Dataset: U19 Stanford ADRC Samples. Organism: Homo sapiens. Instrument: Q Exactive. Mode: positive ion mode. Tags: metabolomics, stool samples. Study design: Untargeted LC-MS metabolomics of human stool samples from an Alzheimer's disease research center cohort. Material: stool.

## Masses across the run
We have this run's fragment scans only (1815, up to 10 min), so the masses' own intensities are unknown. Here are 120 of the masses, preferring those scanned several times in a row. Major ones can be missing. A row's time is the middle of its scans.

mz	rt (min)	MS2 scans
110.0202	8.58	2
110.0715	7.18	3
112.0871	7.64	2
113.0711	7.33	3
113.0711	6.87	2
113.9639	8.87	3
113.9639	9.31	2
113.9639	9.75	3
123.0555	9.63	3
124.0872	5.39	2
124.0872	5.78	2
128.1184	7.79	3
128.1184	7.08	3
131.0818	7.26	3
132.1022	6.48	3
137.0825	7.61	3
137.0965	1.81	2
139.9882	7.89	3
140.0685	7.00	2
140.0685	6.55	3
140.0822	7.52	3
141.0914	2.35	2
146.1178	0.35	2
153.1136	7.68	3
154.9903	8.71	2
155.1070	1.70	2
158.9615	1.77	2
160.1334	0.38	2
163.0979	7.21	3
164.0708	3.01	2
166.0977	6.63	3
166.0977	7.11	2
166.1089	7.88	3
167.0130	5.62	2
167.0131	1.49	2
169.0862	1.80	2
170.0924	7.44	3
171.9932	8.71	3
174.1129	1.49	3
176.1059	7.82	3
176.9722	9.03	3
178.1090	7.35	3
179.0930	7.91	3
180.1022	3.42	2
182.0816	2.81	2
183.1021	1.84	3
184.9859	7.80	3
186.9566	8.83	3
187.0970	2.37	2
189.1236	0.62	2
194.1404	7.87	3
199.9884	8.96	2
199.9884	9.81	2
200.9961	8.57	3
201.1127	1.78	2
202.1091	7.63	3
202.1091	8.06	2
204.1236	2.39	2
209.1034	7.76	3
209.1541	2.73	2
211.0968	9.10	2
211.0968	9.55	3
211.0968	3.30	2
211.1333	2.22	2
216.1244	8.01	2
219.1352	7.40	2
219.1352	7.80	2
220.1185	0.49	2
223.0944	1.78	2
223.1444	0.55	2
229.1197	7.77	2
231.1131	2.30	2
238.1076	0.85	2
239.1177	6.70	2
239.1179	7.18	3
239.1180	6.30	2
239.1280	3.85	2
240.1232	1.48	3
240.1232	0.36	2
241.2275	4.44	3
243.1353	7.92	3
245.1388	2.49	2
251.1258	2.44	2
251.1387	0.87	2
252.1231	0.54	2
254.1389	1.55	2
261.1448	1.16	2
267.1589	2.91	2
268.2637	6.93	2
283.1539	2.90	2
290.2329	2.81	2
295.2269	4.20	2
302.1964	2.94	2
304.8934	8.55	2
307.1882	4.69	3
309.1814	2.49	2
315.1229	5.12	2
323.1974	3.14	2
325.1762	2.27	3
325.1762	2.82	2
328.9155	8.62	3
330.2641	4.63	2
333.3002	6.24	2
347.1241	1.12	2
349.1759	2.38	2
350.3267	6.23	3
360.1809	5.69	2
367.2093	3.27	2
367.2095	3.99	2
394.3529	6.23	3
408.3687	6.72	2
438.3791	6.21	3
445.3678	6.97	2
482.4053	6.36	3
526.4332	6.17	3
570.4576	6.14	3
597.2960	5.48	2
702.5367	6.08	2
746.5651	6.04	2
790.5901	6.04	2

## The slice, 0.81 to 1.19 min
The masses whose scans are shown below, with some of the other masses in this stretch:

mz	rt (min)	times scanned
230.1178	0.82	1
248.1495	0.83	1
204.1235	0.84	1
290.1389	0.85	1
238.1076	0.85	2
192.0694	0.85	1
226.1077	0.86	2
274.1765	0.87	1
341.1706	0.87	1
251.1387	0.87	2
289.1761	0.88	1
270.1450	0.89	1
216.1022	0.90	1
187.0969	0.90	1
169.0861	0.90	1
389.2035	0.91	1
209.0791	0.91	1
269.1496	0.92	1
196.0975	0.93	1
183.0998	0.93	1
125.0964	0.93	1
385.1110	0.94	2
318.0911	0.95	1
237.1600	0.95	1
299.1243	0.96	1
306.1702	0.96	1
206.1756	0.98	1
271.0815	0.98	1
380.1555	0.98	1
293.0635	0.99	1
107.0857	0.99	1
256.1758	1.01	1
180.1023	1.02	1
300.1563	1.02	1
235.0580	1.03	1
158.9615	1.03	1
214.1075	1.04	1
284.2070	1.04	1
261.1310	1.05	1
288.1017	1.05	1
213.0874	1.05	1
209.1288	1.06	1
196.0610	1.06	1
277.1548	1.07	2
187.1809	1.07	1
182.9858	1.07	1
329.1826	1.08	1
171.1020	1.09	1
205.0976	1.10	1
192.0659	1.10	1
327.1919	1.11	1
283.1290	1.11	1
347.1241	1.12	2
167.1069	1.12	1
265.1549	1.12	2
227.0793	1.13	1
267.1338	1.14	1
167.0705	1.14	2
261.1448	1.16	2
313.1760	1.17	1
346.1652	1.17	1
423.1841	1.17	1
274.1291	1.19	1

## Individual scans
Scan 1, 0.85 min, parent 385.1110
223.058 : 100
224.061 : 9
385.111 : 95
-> Likely catalpol, OCC1OC(OC2OC=CC3C(O)C4OC4(CO)C23)C(O)C(O)C1O or a close isomer (C15H22O10, [M+Na]+). (p = 0.72).
Peak formulas, by exact mass: 385.111 C15H22NaO10+ (precursor); 223.058 C9H12NaO5+

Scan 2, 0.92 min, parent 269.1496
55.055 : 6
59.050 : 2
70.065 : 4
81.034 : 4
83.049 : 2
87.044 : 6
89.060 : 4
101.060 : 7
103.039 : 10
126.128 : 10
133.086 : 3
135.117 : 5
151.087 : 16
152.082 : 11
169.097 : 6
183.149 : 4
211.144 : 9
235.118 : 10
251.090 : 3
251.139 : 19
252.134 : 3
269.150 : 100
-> Ion formula C13H21N2O4+; adduct and structure open. Another ion of the same compound would help confirm this. (p = 0.91).
Peak formulas, by exact mass: 269.150 C13H21N2O4+ (precursor); 251.139 C13H19N2O3+ loss of H2O; 211.144 C11H19N2O2+ loss of C2H2O2; 183.149 C10H19N2O+ loss of C3H2O3; 169.097 C8H13N2O2+; 151.087 C8H11N2O+; 135.117 C10H15+; 133.086 C6H13O3+; 126.128 C8H16N+; 103.039 C4H7O3+; 101.060 C5H9O2+; 89.060 C4H9O2+; 87.044 C4H7O2+; 83.049 C5H7O+; 81.034 C5H5O+; 70.065 C4H8N+; 59.050 C3H7O+; 55.055 C4H7+

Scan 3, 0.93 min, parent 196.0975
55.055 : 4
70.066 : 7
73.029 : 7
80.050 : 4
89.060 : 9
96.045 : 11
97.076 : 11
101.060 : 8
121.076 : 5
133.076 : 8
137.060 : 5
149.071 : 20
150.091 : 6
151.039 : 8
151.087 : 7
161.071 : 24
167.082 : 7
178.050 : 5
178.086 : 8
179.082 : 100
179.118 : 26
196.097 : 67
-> Best ion formula, uncertain: C10H14NO3+. Much of the strong signal is not assigned to this ion.

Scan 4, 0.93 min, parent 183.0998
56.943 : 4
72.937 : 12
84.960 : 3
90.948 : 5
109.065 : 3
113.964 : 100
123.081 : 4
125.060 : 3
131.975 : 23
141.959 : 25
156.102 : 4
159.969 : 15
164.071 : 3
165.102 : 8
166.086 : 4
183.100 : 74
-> Reads as inorganic or metal-containing ion. (p = 0.80)

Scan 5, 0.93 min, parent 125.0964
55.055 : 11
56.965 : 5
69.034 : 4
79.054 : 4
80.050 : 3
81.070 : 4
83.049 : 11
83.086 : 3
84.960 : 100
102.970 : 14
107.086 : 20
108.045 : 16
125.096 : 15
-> C8H13O+; most likely C8H12O as [M+H]+. No structure assigned. Much of the strong signal is not assigned to this ion.

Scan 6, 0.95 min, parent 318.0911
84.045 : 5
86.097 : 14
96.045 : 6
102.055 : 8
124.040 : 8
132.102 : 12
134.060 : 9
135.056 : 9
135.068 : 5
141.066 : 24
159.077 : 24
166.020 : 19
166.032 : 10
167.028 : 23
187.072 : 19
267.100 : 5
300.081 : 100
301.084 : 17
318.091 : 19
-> C15H16N3O3S+; most likely C15H15N3O3S as [M+H]+. No structure assigned. (p = 0.86).
Peak formulas, by exact mass: 318.091 C15H16N3O3S+ (precursor); 300.081 C15H14N3O2S+ loss of H2O; 167.028 C7H7N2OS+; 166.032 C8H8NOS+; 166.020 C7H6N2OS+•; 159.077 C6H11N2O3+; 141.066 C6H9N2O2+; 135.056 C7H7N2O+; 134.060 C8H8NO+; 124.040 C6H6NO2+; 102.055 C4H8NO2+; 96.045 C5H6NO+; 84.045 C4H6NO+
Ranked candidates for C15H15N3O3S [M+H]+: Cc1c(CSc2nc3ccc(O)cc3[nH]2)[nH]cc(CO)c1=O (in silico) (10%); not listed (90%)

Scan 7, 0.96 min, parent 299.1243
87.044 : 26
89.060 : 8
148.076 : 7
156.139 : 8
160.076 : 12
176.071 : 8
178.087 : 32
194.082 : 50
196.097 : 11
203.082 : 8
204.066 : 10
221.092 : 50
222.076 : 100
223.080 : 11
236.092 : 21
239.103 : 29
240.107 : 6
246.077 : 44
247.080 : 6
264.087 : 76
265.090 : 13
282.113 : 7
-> Best ion formula, uncertain: C13H19N2O6+. (p = 0.74).
Peak formulas, by exact mass: 264.087 C13H14NO5+ loss of H2O + NH3; 246.077 C13H12NO4+ loss of 2 H2O + NH3; 239.103 C11H15N2O4+ loss of C2H4O2; 236.092 C12H14NO4+ loss of CH5NO2; 222.076 C11H12NO4+ loss of C2H7NO2; 221.092 C11H13N2O3+ loss of C2H6O3; 204.066 C11H10NO3+; 203.082 C11H11N2O2+; 196.097 C10H14NO3+; 194.082 C10H12NO3+; 178.087 C10H12NO2+; 176.071 C10H10NO2+; 160.076 C10H10NO+; 148.076 C9H10NO+; 89.060 C4H9O2+; 87.044 C4H7O2+
Ranked candidates for C13H15NO6 [M+NH4]+: O=C(O)CCc1cc(O)c2n(c1=O)C(C(=O)O)CCC2 (16%); not listed (84%)

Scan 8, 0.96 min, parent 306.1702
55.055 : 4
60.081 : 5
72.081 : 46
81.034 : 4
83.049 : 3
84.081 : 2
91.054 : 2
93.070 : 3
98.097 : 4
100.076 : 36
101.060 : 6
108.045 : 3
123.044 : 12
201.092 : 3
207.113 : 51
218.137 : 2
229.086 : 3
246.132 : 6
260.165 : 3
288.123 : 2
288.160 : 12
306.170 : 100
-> Best ion formula, uncertain: C17H24NO4+. (p = 0.87).
Peak formulas, by exact mass: 306.170 C17H24NO4+ (precursor); 288.160 C17H22NO3+ loss of H2O; 260.165 C16H22NO2+ loss of CH2O2; 229.086 C14H13O3+; 201.092 C13H13O2+; 123.044 C7H7O2+; 108.045 C6H6NO+; 101.060 C5H9O2+; 100.076 C5H10NO+; 98.097 C6H12N+; 93.070 C7H9+; 91.054 C7H7+; 84.081 C5H10N+; 83.049 C5H7O+; 81.034 C5H5O+; 72.081 C4H10N+; 60.081 C3H10N+; 55.055 C4H7+

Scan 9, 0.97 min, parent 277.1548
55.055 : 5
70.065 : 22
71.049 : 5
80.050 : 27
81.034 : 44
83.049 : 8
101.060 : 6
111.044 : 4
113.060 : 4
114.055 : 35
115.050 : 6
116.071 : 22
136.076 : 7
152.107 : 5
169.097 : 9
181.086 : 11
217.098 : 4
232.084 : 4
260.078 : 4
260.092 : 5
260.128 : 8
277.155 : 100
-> [M]+ of C15H21N2O3; best candidate, uncertain: O=C(O)C1CCCN1C(=O)CCCC[n+]1ccccc1. (p = 0.60). Class: Carboxylic acids and derivatives. This scan alone may not settle the call.
Peak formulas, by exact mass: 277.155 C15H21N2O3+ (precursor); 260.128 C15H18NO3+ loss of NH3; 217.098 C12H13N2O2+ loss of C3H8O; 181.086 C10H13O3+ loss of C5H8N2; 169.097 C8H13N2O2+; 152.107 C9H14NO+; 136.076 C8H10NO+; 116.071 C5H10NO2+; 115.050 C4H7N2O2+; 114.055 C5H8NO2+; 113.060 C6H9O2+; 111.044 C6H7O2+; 101.060 C5H9O2+; 83.049 C5H7O+; 81.034 C5H5O+; 80.050 C5H6N+; 71.049 C4H7O+; 70.065 C4H8N+; 55.055 C4H7+
Ranked candidates for C15H21N2O3 [M]+: O=C(O)C1CCCN1C(=O)CCCC[n+]1ccccc1 (60%); not listed (40%)

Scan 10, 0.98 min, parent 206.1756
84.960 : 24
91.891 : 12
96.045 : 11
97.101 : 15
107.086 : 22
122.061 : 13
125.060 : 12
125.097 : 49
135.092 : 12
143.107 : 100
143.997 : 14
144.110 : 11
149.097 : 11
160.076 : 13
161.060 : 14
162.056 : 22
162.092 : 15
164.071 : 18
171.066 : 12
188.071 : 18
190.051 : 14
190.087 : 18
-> Best ion formula, uncertain: C10H24NO3+.

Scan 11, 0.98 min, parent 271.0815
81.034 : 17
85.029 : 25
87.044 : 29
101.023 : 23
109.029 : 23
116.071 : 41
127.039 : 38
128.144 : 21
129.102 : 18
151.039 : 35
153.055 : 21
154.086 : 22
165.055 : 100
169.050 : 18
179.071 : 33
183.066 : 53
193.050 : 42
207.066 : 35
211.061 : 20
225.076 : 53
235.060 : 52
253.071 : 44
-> Losses from the precursor: H2O to 253.071, 2 H2O to 235.060, CH2O2 to 225.076, CH2O2 + H2O to 207.066. By mass alone: 153.055 C8H9O3+, 127.039 C6H7O3+, 116.071 C5H10NO2+, 109.029 C6H5O2+, 101.023 C4H5O3+, 87.044 C4H7O2+, 85.029 C4H5O2+, 81.034 C5H5O+. No confident formula. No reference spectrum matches.

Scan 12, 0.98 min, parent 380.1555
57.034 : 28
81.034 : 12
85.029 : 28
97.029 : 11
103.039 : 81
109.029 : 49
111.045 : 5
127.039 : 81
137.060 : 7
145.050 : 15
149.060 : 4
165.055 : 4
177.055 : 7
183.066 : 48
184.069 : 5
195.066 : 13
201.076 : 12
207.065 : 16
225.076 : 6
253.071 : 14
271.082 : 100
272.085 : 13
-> Appears at about the same time as scan 1, and the two masses fit one molecule, C15H22O10, as [M+Na]+ there and [M+NH4]+ here. That would make the ion C15H26NO10+.
Peak formulas, by exact mass: 271.082 C12H15O7+; 253.071 C12H13O6+; 207.065 C11H11O4+; 201.076 C9H13O5+; 195.066 C10H11O4+; 183.066 C9H11O4+; 177.055 C10H9O3+; 165.055 C9H9O3+; 149.060 C9H9O2+; 145.050 C6H9O4+; 137.060 C8H9O2+; 127.039 C6H7O3+; 111.045 C6H7O2+; 109.029 C6H5O2+; 103.039 C4H7O3+; 97.029 C5H5O2+; 85.029 C4H5O2+; 81.034 C5H5O+; 57.034 C3H5O+

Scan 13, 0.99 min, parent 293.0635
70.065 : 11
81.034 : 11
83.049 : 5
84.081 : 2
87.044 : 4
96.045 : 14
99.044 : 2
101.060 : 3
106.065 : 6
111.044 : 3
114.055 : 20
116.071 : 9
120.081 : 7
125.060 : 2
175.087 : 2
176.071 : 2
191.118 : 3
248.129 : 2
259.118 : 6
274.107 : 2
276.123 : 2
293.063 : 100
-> By mass alone: 125.060 C7H9O2+, 116.071 C5H10NO2+, 114.055 C5H8NO2+, 111.044 C6H7O2+, 106.065 C7H8N+, 101.060 C5H9O2+, 99.044 C5H7O2+, 96.045 C5H6NO+, 87.044 C4H7O2+, 84.081 C5H10N+, 83.049 C5H7O+, 81.034 C5H5O+, 70.065 C4H8N+. No confident formula. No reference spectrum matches.

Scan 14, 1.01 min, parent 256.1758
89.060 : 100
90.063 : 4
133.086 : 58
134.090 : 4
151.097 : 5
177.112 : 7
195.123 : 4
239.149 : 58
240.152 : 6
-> C10H22O6, seen as [M+NH4]+; assigned to pentaethylene glycol, OCCOCCOCCOCCOCCO. (p = 0.91).
Peak formulas, by exact mass: 239.149 C10H23O6+ loss of NH3; 177.112 C8H17O4+ (*CCOCCOCCOCCO); 151.097 C6H15O4+ (*OCCOCCOCCO); 133.086 C6H13O3+ (*CCOCCOCCO); 89.060 C4H9O2+ (*CCOCCO)
Ranked candidates for C10H22O6 [M+NH4]+: pentaethylene glycol, OCCOCCOCCOCCOCCO (91%); not listed (9%)

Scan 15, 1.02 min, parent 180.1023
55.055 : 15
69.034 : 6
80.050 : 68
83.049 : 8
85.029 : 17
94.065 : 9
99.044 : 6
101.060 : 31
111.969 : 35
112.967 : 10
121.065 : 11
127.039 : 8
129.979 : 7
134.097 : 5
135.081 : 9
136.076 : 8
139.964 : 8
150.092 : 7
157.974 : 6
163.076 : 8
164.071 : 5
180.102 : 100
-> Best ion formula, uncertain: C10H14NO2+. (p = 0.85).
Peak formulas, by exact mass: 180.102 C10H14NO2+ (precursor); 164.071 C9H10NO2+ loss of CH4; 163.076 C10H11O2+ loss of NH3; 150.092 C9H12NO+ loss of CH2O; 136.076 C8H10NO+ loss of C2H4O; 135.081 C9H11O+ loss of CH3NO; 134.097 C9H12N+ loss of CH2O2; 121.065 C8H9O+ loss of C2H5NO; 101.060 C5H9O2+ loss of C5H5N; 99.044 C5H7O2+ loss of C5H7N; 94.065 C6H8N+ loss of C4H6O2; 85.029 C4H5O2+ loss of C6H9N; 83.049 C5H7O+ loss of C5H7NO; 80.050 C5H6N+; 69.034 C4H5O+; 55.055 C4H7+

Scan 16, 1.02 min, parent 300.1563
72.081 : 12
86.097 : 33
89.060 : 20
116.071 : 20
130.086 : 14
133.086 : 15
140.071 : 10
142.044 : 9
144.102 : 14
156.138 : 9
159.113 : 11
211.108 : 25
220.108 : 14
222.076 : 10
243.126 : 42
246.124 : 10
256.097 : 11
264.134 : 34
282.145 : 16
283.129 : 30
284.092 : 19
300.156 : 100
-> Best ion formula, uncertain: C13H22N3O5+. This scan alone may not settle the call. (p = 0.75).
Peak formulas, by exact mass: 300.156 C13H22N3O5+ (precursor); 283.129 C13H19N2O5+ loss of NH3; 282.145 C13H20N3O4+ loss of H2O; 264.134 C13H18N3O3+ loss of 2 H2O; 246.124 C13H16N3O2+ loss of 3 H2O; 222.076 C11H12NO4+; 220.108 C11H14N3O2+; 211.108 C10H15N2O3+ loss of C3H7NO2; 159.113 C7H15N2O2+; 156.138 C9H18NO+; 144.102 C7H14NO2+; 140.071 C7H10NO2+; 133.086 C6H13O3+; 130.086 C6H12NO2+; 116.071 C5H10NO2+; 89.060 C4H9O2+; 86.097 C5H12N+; 72.081 C4H10N+

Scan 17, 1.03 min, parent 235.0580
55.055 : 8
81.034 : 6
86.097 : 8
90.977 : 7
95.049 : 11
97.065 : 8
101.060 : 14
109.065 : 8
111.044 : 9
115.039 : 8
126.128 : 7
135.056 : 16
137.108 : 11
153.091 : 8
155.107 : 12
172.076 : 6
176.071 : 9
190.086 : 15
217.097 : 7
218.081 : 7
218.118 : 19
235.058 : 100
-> By mass alone: 115.039 C5H7O3+, 111.044 C6H7O2+, 109.065 C7H9O+, 101.060 C5H9O2+, 97.065 C6H9O+, 95.049 C6H7O+, 86.097 C5H12N+, 81.034 C5H5O+, 55.055 C4H7+. No confident formula. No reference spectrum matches.

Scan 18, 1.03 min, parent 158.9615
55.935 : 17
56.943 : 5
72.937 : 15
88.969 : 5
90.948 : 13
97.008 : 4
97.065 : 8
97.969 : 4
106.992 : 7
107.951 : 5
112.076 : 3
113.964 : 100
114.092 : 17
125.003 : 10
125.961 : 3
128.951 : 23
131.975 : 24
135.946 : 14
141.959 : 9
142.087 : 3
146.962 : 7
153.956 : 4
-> Reads as salt cluster ion. (p = 0.80)

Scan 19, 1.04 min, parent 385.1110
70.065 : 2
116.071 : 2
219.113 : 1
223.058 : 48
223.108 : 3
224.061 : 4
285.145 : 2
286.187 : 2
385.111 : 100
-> [M+Na]+ of C15H22O10; a weak lead is catalpol, OCC1OC(OC2OC=CC3C(O)C4OC4(CO)C23)C(O)C(O)C1O or something close to it. (p = 0.70).
Peak formulas, by exact mass: 385.111 C15H22NaO10+ (precursor); 223.058 C9H12NaO5+

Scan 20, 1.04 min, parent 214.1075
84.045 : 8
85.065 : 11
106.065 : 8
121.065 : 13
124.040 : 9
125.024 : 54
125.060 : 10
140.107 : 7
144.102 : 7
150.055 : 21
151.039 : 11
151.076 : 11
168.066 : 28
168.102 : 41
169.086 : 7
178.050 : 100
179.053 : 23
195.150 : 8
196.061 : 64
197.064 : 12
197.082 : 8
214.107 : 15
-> C10H16NO4+; most likely C10H15NO4 as [M+H]+. No structure assigned.

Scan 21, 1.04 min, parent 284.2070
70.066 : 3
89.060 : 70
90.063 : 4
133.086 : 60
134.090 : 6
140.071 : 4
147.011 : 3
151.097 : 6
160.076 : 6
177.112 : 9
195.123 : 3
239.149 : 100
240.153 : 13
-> [M+NH4]+ of C12H26O6; best candidate, uncertain: 3,6,9,12,15-Pentaoxaheptadecan-1-ol, CCOCCOCCOCCOCCOCCO. (p = 0.53).
Peak formulas, by exact mass: 239.149 C10H23O6+ loss of C2H7N; 151.097 C6H15O4+; 133.086 C6H13O3+; 89.060 C4H9O2+
Ranked candidates for C12H26O6 [M+NH4]+: 3,6,9,12,15-Pentaoxaheptadecan-1-ol, CCOCCOCCOCCOCCOCCO (53%); not listed (47%)

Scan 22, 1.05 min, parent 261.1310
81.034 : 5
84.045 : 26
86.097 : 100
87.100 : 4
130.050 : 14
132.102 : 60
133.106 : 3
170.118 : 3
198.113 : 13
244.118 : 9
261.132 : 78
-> Comes out with scan 14, and together they fit one molecule, C10H22O6, as [M+NH4]+ there and [M+Na]+ here. From this scan alone: By mass alone: 132.102 C6H14NO2+, 86.097 C5H12N+, 84.045 C4H6NO+. No confident formula. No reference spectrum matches.

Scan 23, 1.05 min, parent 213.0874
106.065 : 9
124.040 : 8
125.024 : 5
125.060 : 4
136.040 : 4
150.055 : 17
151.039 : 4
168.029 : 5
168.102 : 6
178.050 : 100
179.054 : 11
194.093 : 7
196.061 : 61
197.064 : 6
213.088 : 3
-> C9H13N2O4+; most likely C9H9NO4 as [M+NH4]+. No structure assigned. (p = 0.71).
Peak formulas, by exact mass: 213.088 C9H13N2O4+ (precursor); 196.061 C9H10NO4+ loss of NH3; 178.050 C9H8NO3+ loss of H2O + NH3; 168.029 C7H6NO4+ loss of C2H7N; 151.039 C8H7O3+ loss of CH6N2O; 150.055 C8H8NO2+ loss of CH5NO2; 136.040 C7H6NO2+ loss of C2H7NO2; 125.060 C7H9O2+ loss of C2H4N2O2; 125.024 C6H5O3+ loss of C3H8N2O; 124.040 C6H6NO2+ loss of C3H7NO2; 106.065 C7H8N+

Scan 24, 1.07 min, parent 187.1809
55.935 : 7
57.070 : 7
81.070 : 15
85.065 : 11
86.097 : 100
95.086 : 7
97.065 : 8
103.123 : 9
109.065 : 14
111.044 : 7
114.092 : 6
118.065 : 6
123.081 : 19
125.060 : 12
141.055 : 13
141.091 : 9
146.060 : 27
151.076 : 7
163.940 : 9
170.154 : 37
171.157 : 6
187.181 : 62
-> C10H23N2O+; most likely C10H22N2O as [M+H]+. No structure assigned. (p = 0.94).
Peak formulas, by exact mass: 187.181 C10H23N2O+ (precursor); 170.154 C10H20NO+ loss of NH3; 114.092 C6H12NO+ loss of C4H11N; 103.123 C5H15N2+ loss of C5H8O; 97.065 C6H9O+; 95.086 C7H11+; 86.097 C5H12N+; 85.065 C5H9O+; 81.070 C6H9+; 57.070 C4H9+

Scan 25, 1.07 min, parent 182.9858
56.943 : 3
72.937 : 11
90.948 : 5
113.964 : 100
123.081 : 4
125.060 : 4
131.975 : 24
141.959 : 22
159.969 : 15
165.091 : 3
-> Reads as inorganic or metal-containing ion. (p = 0.80)

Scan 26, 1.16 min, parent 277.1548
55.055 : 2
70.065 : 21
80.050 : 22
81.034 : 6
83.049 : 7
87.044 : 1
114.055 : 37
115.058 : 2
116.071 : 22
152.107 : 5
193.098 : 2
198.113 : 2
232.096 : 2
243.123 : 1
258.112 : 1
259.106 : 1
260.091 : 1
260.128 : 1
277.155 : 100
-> [M]+ of C15H21N2O3; best candidate, uncertain: O=C(O)C1CCCN1C(=O)CCCC[n+]1ccccc1. (p = 0.68).
Peak formulas, by exact mass: 277.155 C15H21N2O3+ (precursor); 198.113 C10H16NO3+ loss of C5H5N; 193.098 C10H13N2O2+ loss of C5H8O; 152.107 C9H14NO+; 116.071 C5H10NO2+; 114.055 C5H8NO2+; 83.049 C5H7O+; 81.034 C5H5O+; 80.050 C5H6N+; 70.065 C4H8N+; 55.055 C4H7+
Ranked candidates for C15H21N2O3 [M]+: O=C(O)C1CCCN1C(=O)CCCC[n+]1ccccc1 (68%); not listed (32%)

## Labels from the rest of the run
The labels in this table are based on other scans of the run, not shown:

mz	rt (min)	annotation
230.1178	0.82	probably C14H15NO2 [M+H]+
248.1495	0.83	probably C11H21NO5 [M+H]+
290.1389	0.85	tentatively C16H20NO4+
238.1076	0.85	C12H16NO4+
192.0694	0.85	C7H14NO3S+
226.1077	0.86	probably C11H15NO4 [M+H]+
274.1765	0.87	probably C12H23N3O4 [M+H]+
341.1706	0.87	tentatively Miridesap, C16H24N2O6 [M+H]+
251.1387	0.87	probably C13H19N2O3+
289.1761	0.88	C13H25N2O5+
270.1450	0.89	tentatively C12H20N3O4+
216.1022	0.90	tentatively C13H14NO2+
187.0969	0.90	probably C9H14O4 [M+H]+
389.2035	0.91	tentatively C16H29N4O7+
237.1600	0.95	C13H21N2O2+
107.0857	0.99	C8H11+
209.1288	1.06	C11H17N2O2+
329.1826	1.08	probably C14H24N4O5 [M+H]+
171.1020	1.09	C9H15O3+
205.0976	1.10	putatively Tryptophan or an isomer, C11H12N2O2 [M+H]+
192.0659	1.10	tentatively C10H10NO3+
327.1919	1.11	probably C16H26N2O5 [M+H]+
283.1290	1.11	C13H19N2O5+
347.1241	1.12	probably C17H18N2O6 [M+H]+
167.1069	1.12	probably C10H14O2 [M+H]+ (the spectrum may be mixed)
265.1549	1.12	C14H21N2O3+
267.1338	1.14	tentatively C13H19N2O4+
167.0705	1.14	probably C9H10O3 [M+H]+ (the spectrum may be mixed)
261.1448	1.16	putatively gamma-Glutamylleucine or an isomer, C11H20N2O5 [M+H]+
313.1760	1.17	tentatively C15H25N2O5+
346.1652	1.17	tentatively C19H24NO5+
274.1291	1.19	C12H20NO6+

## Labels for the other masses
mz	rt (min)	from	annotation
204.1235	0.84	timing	probably [M+NH4]+ of the molecule that gives 187.0969 (C9H14O4)
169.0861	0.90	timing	probably [M+H-H2O]+ of the molecule that gives 187.0969 (C9H14O4)
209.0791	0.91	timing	probably [M+Na]+ of the molecule that gives 187.0969 (C9H14O4)
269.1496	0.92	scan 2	probably C13H21N2O4+
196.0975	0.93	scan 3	tentatively C10H14NO3+ (the spectrum may be mixed)
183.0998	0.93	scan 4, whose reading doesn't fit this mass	unknown
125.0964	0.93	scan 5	probably C8H12O [M+H]+ (the spectrum may be mixed)
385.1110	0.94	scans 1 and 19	likely catalpol or an isomer, C15H22O10 [M+Na]+
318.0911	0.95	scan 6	probably C15H15N3O3S [M+H]+
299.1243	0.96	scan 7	tentatively C13H19N2O6+
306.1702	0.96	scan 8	tentatively C17H24NO4+
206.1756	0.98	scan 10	tentatively C10H24NO3+
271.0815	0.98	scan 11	unknown
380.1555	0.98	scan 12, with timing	probably [M+NH4]+ of the molecule that gives 385.1110 (likely catalpol or an isomer)
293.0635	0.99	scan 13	unknown
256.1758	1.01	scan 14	pentaethylene glycol, C10H22O6 [M+NH4]+, usually a lab contaminant
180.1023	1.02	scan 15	tentatively C10H14NO2+
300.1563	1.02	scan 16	tentatively C13H22N3O5+
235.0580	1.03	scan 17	unknown
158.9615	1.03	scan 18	probably a salt cluster ion
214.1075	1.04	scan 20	probably C10H15NO4 [M+H]+
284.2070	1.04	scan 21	tentatively 3,6,9,12,15-Pentaoxaheptadecan-1-ol, C12H26O6 [M+NH4]+, usually a lab contaminant
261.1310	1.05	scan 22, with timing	probably [M+Na]+ of the molecule that gives 256.1758 (pentaethylene glycol), usually a lab contaminant
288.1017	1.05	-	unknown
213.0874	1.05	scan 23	probably C9H9NO4 [M+NH4]+
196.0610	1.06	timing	probably [M+H]+ of the molecule that gives 213.0874 (C9H9NO4)
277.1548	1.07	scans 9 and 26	tentatively O=C(O)C1CCCN1C(=O)CCCC[n+]1ccccc1, C15H21N2O3 [M]+
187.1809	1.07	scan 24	probably C10H22N2O [M+H]+
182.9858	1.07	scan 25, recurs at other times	probably an inorganic or metal-containing ion (perhaps background, or a peak's tail)
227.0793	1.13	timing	probably [M+Na]+ of the molecule that gives 205.0976 (putatively Tryptophan or an isomer)
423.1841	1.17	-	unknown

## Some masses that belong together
- At 0.90 min, 4 masses probably come from one molecule, C9H14O4: 187.0969 [M+H]+, 209.0791 [M+Na]+, 204.1235 [M+NH4]+ and 169.0861 [M+H-H2O]+.
- At 0.94 min, 2 masses probably come from one molecule, likely catalpol or an isomer (C15H22O10): 385.1110 [M+Na]+ and 380.1555 [M+NH4]+.
- At 1.01 min, 2 masses probably come from one molecule, pentaethylene glycol (C10H22O6), usually a lab contaminant: 256.1758 [M+NH4]+ and 261.1310 [M+Na]+.
- At 1.05 min, 2 masses probably come from one molecule, C9H9NO4: 213.0874 [M+NH4]+ and 196.0610 [M+H]+.
- At 1.10 min, 2 masses probably come from one molecule, putatively Tryptophan or an isomer (C11H12N2O2): 205.0976 [M+H]+ and 227.0793 [M+Na]+.